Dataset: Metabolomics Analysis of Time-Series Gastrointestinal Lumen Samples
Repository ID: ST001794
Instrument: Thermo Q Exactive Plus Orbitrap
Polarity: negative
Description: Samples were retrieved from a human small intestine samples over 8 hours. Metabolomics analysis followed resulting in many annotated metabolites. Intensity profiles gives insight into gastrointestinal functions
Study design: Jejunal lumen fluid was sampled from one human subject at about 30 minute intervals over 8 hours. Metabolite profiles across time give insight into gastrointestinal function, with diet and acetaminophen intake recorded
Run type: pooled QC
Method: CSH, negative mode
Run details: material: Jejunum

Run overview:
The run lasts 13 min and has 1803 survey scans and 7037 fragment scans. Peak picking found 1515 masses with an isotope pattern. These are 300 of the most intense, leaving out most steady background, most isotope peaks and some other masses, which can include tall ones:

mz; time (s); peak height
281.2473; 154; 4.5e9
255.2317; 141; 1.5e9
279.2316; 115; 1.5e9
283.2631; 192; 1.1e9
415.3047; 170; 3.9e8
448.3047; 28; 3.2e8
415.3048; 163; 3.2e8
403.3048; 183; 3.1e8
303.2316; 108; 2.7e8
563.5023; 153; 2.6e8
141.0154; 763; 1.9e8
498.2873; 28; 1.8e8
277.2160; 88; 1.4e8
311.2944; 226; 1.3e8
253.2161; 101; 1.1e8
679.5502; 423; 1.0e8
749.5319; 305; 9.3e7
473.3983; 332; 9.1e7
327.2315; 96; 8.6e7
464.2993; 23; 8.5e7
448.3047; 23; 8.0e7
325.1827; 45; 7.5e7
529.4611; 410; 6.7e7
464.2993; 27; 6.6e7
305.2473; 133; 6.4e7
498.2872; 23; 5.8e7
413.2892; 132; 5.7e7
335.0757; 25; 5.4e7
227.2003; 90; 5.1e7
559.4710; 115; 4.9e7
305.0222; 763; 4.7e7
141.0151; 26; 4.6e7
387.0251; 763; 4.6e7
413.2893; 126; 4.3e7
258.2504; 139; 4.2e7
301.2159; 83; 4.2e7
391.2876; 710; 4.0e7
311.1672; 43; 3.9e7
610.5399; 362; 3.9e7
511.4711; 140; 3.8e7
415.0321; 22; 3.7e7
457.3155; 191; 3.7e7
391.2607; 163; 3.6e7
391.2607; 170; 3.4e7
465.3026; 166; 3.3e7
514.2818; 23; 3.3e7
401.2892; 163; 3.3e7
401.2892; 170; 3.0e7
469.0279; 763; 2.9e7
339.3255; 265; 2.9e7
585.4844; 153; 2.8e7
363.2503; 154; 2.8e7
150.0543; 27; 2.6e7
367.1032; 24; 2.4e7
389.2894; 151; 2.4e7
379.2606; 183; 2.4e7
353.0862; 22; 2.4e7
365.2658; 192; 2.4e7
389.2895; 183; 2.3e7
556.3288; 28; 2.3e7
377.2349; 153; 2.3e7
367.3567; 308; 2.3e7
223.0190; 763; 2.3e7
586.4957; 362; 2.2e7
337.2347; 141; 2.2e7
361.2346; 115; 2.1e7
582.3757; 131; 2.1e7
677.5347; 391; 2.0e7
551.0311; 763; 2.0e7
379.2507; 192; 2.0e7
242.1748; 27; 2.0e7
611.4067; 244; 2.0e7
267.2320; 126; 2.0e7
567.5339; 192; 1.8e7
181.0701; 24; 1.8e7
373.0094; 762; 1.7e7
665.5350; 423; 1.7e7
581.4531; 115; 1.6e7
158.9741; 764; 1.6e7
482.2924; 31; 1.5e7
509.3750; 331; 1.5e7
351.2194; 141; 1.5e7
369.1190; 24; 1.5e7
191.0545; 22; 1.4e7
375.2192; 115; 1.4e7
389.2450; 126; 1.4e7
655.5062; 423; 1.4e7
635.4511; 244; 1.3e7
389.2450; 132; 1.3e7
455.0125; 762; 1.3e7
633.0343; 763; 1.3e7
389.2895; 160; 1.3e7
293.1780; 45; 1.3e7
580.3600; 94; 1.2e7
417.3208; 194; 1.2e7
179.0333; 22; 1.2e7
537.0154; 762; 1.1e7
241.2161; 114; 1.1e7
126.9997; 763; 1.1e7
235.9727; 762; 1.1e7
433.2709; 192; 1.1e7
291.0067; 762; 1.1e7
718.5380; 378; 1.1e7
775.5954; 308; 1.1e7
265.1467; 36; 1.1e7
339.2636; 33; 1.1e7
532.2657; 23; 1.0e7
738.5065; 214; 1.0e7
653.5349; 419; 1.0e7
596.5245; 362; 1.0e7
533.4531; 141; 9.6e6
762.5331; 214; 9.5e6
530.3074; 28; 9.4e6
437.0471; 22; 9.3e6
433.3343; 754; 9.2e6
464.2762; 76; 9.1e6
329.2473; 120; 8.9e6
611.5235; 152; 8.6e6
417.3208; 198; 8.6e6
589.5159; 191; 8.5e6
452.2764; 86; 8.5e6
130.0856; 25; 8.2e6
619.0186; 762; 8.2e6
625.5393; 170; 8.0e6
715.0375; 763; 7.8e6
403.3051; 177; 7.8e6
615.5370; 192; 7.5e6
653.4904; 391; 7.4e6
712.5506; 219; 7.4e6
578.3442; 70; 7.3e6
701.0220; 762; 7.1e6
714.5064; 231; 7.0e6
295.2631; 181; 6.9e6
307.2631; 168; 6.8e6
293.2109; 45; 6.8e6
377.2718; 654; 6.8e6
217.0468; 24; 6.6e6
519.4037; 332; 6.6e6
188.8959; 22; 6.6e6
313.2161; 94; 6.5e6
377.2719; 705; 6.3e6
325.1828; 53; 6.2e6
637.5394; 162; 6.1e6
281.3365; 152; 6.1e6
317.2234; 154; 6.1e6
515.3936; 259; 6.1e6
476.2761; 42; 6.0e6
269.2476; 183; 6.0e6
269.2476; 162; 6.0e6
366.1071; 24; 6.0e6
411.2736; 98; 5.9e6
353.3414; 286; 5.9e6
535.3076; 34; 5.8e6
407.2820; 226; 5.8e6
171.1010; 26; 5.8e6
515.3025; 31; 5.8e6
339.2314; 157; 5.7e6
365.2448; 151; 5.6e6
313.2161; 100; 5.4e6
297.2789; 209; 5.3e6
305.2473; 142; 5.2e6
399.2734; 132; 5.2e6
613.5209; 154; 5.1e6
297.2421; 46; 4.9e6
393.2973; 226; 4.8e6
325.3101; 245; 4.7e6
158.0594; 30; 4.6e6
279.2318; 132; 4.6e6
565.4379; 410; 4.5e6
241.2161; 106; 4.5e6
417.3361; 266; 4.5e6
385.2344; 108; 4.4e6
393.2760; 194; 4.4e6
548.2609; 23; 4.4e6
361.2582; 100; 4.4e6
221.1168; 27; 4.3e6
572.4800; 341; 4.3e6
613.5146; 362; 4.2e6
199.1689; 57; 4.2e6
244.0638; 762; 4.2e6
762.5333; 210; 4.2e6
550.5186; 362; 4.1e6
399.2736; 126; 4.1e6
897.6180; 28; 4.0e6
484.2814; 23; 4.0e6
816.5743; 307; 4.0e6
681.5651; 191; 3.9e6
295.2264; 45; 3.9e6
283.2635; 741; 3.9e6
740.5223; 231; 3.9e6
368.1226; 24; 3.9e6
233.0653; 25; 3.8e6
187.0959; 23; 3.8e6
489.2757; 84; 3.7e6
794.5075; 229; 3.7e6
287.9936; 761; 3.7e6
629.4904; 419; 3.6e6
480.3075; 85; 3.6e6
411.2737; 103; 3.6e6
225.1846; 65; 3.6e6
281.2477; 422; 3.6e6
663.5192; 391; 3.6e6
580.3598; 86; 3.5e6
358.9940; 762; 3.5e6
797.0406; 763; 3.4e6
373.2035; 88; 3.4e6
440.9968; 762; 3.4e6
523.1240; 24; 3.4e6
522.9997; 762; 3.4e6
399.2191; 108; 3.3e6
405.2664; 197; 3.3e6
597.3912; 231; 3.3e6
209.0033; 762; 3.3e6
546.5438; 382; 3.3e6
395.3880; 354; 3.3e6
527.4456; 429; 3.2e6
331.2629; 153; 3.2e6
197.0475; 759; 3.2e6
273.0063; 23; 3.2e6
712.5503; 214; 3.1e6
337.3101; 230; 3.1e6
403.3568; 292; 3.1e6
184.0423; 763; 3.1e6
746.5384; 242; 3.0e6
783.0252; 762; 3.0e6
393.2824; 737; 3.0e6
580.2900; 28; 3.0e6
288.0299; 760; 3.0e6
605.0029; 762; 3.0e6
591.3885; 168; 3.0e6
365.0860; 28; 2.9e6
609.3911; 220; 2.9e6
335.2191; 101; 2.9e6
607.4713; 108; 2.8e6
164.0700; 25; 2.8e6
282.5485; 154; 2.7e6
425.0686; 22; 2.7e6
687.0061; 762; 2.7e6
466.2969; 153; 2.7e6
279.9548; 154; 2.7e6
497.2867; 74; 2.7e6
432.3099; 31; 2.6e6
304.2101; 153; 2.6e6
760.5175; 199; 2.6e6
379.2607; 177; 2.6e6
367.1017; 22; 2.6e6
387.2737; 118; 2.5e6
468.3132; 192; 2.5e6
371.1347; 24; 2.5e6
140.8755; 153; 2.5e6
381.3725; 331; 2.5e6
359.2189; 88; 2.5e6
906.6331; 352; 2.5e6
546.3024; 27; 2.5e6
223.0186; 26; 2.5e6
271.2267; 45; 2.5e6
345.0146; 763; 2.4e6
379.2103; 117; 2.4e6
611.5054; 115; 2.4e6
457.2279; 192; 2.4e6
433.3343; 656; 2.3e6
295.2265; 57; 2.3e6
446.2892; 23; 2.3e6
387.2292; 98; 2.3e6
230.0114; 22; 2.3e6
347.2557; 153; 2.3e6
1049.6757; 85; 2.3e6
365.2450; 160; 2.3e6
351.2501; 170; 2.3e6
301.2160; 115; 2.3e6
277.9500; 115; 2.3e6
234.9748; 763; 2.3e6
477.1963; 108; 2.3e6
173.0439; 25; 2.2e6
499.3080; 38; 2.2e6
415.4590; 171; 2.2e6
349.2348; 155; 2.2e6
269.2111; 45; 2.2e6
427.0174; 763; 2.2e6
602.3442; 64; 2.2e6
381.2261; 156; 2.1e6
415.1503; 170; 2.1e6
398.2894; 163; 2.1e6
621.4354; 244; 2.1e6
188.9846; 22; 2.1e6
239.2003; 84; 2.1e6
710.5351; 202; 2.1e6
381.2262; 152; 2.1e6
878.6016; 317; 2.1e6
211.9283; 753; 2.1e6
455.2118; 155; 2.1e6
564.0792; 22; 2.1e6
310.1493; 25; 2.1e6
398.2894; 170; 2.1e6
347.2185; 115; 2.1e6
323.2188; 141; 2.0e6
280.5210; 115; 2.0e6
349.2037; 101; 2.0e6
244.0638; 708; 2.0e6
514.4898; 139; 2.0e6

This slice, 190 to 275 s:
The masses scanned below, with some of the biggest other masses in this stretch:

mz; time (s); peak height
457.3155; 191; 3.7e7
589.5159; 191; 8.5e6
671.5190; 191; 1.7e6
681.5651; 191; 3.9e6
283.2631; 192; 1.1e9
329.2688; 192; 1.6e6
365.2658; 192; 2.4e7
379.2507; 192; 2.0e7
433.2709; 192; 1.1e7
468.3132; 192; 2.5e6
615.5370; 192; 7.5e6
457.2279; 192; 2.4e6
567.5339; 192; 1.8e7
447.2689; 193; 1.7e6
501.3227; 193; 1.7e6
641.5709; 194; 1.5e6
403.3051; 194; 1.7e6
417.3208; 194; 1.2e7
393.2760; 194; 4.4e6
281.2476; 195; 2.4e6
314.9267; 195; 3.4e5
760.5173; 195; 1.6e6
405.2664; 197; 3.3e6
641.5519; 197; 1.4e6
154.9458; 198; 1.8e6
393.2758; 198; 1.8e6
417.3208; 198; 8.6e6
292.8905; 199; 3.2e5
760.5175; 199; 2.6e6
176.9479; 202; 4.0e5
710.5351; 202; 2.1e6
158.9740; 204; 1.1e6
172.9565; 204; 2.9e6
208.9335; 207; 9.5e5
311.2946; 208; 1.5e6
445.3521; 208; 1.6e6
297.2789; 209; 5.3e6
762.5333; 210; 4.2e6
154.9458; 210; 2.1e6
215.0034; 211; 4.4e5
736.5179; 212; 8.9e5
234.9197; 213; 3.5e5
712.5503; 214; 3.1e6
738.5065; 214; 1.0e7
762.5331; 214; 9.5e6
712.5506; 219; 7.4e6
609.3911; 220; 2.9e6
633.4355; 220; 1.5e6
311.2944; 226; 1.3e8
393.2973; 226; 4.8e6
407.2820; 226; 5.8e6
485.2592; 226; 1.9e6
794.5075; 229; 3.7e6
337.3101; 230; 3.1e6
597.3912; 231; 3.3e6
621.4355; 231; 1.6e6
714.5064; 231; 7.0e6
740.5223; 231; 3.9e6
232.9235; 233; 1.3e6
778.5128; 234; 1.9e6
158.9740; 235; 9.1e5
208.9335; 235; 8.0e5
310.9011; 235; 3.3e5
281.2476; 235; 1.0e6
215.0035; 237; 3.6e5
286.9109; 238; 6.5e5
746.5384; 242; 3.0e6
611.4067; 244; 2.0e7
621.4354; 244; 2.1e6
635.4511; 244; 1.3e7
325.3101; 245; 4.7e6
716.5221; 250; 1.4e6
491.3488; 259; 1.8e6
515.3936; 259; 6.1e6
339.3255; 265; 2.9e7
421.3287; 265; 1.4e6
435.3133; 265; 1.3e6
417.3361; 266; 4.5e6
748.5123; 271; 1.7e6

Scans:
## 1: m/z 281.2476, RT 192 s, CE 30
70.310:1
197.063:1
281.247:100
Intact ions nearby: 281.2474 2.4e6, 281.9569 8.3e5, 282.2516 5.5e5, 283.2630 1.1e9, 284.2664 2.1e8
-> Composition C18H33O2-; not identified further. A better scan would help confirm this.

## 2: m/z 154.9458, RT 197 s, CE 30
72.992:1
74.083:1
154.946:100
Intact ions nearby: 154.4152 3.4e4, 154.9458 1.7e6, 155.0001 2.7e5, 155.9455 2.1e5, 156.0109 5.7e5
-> Reads as inorganic or metal-containing ion. A better scan would help confirm this.

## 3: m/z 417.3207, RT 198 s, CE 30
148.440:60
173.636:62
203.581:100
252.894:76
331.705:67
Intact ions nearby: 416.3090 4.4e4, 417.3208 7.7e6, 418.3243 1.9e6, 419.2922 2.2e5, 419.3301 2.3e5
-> Composition C23H45O6-; not identified further. A better scan would help confirm this. Much of the strong signal is not assigned to this ion.

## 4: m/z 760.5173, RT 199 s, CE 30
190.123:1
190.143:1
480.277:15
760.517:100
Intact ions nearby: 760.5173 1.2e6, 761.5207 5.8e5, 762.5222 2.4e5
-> Ion C44H74NO7S-, likely [M-H]- of C44H75NO7S; structure open. A better scan would help confirm this.
Possible structures for C44H75NO7S [M-H]- (probability): CCCCCC=CCC=CCCCCCCCC(=O)OC1CCC2(C)C(CCC3C2CC(O)C2(C)C(C(C)CCC(=O)NCCS(=O)(=O)O)CCC32)C1, p=0.31 | not listed, p=0.69
Annotated peaks: 190.123 C12H16NO- | 480.277 C26H42NO5S- | 760.517 precursor

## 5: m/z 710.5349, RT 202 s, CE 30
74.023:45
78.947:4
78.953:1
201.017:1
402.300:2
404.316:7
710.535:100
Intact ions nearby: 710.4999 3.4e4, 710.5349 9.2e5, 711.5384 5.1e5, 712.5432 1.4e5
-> Best ion formula, uncertain: C44H72NO6-.

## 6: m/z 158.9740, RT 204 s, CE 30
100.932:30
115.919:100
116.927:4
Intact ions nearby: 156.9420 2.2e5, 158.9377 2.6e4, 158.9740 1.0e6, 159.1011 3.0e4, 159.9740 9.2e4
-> Reads as inorganic or metal-containing ion.

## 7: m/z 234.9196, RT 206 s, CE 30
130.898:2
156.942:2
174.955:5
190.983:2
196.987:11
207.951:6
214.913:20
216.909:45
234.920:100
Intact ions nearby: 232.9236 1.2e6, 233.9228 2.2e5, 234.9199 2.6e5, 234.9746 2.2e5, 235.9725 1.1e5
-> Reads as inorganic or metal-containing ion. A better scan would help confirm this.

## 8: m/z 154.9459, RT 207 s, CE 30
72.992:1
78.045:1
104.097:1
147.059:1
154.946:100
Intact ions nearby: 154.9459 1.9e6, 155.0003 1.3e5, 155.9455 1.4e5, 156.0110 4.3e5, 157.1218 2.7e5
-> Reads as inorganic or metal-containing ion. A better scan would help confirm this.

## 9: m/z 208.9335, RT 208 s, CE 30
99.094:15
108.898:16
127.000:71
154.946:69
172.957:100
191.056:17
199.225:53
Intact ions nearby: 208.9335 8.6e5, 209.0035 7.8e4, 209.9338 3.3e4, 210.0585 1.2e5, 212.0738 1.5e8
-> Best ion formula, uncertain: C7H4Cl3O-. A better scan would help confirm this.

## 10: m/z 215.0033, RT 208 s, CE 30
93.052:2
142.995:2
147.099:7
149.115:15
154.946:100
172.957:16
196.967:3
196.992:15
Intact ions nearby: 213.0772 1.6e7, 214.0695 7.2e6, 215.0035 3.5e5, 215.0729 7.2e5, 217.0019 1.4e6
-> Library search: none. Candidate ion formulas, none certain: C10H9Cl2O- 0.57; C9H9ClO2P- 0.09. Top candidate: [M-H]- of C10H10Cl2O. If C10H9Cl2O-: assigned ions: 196.992 C10H7Cl2-, 172.957 C7H3Cl2O-. The spectrum may be mixed.

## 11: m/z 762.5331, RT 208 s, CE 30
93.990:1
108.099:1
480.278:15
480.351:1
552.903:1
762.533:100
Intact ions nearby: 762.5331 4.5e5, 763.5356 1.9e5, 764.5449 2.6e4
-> Ion C44H76NO7S-, likely [M-H]- of C44H77NO7S; structure open. A better scan would help confirm this.
Possible structures for C44H77NO7S [M-H]- (probability): CCCCCCCCC=CCCCCCCCC(=O)OC1CCC2(C)C(CCC3C2CC(O)C2(C)C(C(C)CCC(=O)NCCS(=O)(=O)O)CCC32)C1, p=0.34 | not listed, p=0.66
Annotated peaks: 480.278 C26H42NO5S- | 480.351 C28H50NO3S- | 762.533 precursor

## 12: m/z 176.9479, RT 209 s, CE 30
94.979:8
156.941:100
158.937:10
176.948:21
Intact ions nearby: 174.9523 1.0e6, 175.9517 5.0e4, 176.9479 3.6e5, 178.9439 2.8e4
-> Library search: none. No confident formula. Mass differences fit H2O to 158.937, HF to 156.941.

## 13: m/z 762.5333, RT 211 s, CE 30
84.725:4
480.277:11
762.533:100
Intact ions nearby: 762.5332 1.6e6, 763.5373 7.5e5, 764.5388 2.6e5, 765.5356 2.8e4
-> Ion C44H76NO7S-, likely [M-H]- of C44H77NO7S; structure open. A better scan would help confirm this.
Possible structures for C44H77NO7S [M-H]- (probability): CCCCCCCCC=CCCCCCCCC(=O)OC1CCC2(C)C(CCC3C2CC(O)C2(C)C(C(C)CCC(=O)NCCS(=O)(=O)O)CCC32)C1, p=0.34 | not listed, p=0.66
Annotated peaks: 480.277 C26H42NO5S- | 762.533 precursor

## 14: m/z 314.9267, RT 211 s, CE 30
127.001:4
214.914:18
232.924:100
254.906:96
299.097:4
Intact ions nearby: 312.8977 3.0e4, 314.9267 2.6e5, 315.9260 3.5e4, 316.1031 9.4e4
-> Reads as inorganic or metal-containing ion.

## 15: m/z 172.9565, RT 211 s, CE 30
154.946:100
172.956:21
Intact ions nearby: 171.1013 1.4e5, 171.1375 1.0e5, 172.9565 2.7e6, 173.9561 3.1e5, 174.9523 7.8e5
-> Best ion formula, uncertain: C7H3Cl2O-. Possibly formed in the source.

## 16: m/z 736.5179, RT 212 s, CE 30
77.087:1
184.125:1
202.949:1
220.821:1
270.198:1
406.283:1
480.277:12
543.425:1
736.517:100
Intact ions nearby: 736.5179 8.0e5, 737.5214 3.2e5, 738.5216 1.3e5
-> Best ion formula, uncertain: C42H74NO7S-.
Possible structures for C42H75NO7S [M-H]- (probability): CCCCCCCCCCCCCCCC(=O)OC1CCC2(C)C(CCC3C2CC(O)C2(C)C(C(C)CCC(=O)NCCS(=O)(=O)O)CCC32)C1, p=0.16 | not listed, p=0.84
Annotated peaks: 480.277 C26H42NO5S- | 543.425 C31H59O7- loss of C11H15NS | 736.517 precursor

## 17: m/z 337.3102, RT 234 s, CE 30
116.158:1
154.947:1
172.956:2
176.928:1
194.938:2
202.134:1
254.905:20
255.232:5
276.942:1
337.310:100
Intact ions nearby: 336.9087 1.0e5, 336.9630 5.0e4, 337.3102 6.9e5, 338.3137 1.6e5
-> Best ion formula, uncertain: C22H41O2-.

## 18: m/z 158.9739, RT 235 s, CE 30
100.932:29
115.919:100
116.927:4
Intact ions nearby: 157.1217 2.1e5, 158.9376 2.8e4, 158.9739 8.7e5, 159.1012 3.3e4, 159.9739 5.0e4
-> Reads as inorganic or metal-containing ion.

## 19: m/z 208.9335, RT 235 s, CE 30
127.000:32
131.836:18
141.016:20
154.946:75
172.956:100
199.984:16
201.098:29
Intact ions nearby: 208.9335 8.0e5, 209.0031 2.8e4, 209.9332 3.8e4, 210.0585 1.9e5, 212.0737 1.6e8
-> Reads as inorganic or metal-containing ion. A better scan would help confirm this.

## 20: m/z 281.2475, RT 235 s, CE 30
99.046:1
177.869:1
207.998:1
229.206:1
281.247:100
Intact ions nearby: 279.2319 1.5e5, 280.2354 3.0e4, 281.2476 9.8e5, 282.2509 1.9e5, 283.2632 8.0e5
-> Composition C18H33O2-; not identified further. Possibly formed in the source.

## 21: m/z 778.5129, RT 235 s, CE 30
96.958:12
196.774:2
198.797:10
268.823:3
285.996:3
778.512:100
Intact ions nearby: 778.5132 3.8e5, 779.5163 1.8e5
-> Best ion formula, uncertain: C40H76NO11S-.

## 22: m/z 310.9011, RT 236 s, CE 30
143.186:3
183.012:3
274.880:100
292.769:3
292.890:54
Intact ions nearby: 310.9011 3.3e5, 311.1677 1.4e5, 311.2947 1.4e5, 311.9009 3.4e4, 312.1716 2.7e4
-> Reads as inorganic or metal-containing ion.

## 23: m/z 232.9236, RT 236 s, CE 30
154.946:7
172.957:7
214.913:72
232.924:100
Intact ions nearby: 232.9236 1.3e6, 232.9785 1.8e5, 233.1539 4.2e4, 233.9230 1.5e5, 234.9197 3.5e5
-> Reads as inorganic or metal-containing ion.

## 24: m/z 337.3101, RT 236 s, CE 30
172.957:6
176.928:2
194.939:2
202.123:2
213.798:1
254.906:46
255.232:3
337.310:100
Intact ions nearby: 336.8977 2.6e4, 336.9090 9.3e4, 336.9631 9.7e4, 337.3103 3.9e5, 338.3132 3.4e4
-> Best ion formula, uncertain: C22H41O2-.

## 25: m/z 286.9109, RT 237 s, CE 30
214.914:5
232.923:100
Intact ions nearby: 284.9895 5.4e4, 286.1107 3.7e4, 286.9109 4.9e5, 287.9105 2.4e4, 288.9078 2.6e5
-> Reads as inorganic or metal-containing ion.

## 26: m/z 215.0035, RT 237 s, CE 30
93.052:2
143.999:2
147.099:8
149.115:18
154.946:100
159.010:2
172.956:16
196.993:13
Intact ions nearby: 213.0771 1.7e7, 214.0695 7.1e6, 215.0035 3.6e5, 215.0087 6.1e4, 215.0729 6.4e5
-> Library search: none. Candidate ion formulas, none certain: C10H9Cl2O- 0.39. The spectrum may be mixed.

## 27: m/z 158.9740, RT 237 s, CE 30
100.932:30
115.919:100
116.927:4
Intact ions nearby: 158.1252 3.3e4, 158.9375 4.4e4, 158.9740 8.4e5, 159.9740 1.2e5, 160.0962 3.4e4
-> Reads as inorganic or metal-containing ion.

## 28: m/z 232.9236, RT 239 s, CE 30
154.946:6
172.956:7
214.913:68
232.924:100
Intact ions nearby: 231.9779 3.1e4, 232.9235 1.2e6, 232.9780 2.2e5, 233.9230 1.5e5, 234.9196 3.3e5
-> Reads as inorganic or metal-containing ion.

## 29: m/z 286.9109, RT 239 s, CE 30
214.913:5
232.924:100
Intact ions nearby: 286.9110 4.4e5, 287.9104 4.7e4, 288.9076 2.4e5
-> Reads as inorganic or metal-containing ion. A better scan would help confirm this.

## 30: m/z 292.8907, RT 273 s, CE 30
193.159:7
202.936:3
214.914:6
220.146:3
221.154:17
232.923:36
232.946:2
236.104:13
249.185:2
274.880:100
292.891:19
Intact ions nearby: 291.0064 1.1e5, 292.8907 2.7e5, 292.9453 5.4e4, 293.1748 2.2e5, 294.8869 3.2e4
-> Reads as inorganic or metal-containing ion. The spectrum may be mixed.

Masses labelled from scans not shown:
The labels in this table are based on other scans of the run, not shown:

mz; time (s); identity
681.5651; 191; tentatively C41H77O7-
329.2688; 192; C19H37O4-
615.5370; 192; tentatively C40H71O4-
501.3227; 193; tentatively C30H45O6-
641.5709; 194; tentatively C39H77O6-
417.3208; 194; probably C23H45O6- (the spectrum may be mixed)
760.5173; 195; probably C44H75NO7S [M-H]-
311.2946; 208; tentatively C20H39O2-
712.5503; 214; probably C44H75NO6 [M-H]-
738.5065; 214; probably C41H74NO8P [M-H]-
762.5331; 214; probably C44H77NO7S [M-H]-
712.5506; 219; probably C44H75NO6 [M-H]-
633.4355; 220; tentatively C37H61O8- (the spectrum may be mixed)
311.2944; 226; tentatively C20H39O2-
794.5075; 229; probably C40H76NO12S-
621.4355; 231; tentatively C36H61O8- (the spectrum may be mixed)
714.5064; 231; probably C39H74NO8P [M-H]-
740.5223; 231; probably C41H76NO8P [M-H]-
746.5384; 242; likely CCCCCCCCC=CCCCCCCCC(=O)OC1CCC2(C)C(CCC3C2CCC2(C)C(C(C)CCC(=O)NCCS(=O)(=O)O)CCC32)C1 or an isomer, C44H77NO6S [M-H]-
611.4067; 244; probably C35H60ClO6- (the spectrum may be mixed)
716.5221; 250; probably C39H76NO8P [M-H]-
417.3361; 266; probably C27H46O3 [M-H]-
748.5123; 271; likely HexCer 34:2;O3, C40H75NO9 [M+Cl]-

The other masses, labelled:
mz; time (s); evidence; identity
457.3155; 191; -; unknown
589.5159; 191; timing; probably [2M+Na-2H]- of the molecule that gives 329.2688 (C18H36O2)
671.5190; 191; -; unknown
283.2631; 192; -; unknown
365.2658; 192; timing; probably [M-H+CH3COONa]- of the molecule that gives 329.2688 (C18H36O2)
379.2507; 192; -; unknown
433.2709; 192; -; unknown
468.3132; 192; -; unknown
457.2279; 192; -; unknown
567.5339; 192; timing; probably [2M-H]- of the molecule that gives 329.2688 (C18H36O2)
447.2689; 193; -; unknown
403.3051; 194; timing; probably [M+HCOO]- of the molecule that gives 417.3208 (C21H42O4)
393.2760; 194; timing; probably [M+Cl]- of the molecule that gives 417.3208 (C21H42O4)
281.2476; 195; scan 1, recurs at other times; probably C18H33O2- (perhaps background, or a peak's tail)
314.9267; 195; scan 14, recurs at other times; probably an inorganic or metal-containing ion (perhaps background, or a peak's tail)
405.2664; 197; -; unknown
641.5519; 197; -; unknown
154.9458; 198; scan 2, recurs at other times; probably an inorganic or metal-containing ion (perhaps background, or a peak's tail)
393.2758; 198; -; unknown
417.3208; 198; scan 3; probably C23H45O6- (the spectrum may be mixed)
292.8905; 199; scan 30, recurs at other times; probably an inorganic or metal-containing ion (perhaps background, or a peak's tail)
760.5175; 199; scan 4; probably C44H75NO7S [M-H]-
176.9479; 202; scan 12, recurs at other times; unknown (perhaps background, or a peak's tail)
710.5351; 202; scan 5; tentatively C44H72NO6-
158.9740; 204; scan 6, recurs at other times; probably an inorganic or metal-containing ion (perhaps background, or a peak's tail)
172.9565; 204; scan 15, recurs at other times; tentatively C7H3Cl2O- (perhaps background, or a peak's tail)
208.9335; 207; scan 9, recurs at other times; tentatively C7H4Cl3O- (perhaps background, or a peak's tail)
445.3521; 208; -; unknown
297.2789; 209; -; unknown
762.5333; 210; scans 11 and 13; probably C44H77NO7S [M-H]-
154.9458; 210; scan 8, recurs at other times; probably an inorganic or metal-containing ion (perhaps background, or a peak's tail)
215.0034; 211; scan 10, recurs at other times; unknown (perhaps background, or a peak's tail)
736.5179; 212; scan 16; tentatively C42H74NO7S-
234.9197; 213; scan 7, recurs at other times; probably an inorganic or metal-containing ion (perhaps background, or a peak's tail)
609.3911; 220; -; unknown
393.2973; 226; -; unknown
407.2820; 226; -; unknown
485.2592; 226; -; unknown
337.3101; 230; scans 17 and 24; tentatively C22H41O2-
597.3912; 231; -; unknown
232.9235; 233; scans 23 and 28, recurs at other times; probably an inorganic or metal-containing ion (perhaps background, or a peak's tail)
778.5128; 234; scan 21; tentatively C40H76NO11S-
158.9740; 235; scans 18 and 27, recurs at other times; probably an inorganic or metal-containing ion (perhaps background, or a peak's tail)
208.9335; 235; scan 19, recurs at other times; probably an inorganic or metal-containing ion (perhaps background, or a peak's tail)
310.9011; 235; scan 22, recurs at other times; probably an inorganic or metal-containing ion (perhaps background, or a peak's tail)
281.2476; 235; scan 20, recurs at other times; probably C18H33O2- (perhaps background, or a peak's tail)
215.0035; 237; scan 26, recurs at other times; unknown (perhaps background, or a peak's tail)
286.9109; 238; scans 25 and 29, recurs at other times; probably an inorganic or metal-containing ion (perhaps background, or a peak's tail)
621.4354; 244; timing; probably [M+HCOO]- of the molecule that gives 611.4067 (C35H60O6)
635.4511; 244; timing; probably [M+CH3COO]- of the molecule that gives 611.4067 (C35H60O6)
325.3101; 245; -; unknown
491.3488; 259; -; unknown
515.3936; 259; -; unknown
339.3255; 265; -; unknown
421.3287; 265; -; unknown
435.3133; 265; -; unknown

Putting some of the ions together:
- At 192 s, 4 masses probably come from one molecule, C18H36O2: 329.2688 [M+HCOO]-, 365.2658 [M-H+CH3COONa]-, 567.5339 [2M-H]- and 589.5159 [2M+Na-2H]-.
- At 194 s, 3 masses probably come from one molecule, C21H42O4: 417.3208 [M+CH3COO]-, 403.3051 [M+HCOO]- and 393.2760 [M+Cl]-.
- At 244 s, 3 masses probably come from one molecule, C35H60O6: 611.4067 [M+Cl]-, 621.4354 [M+HCOO]- and 635.4511 [M+CH3COO]-.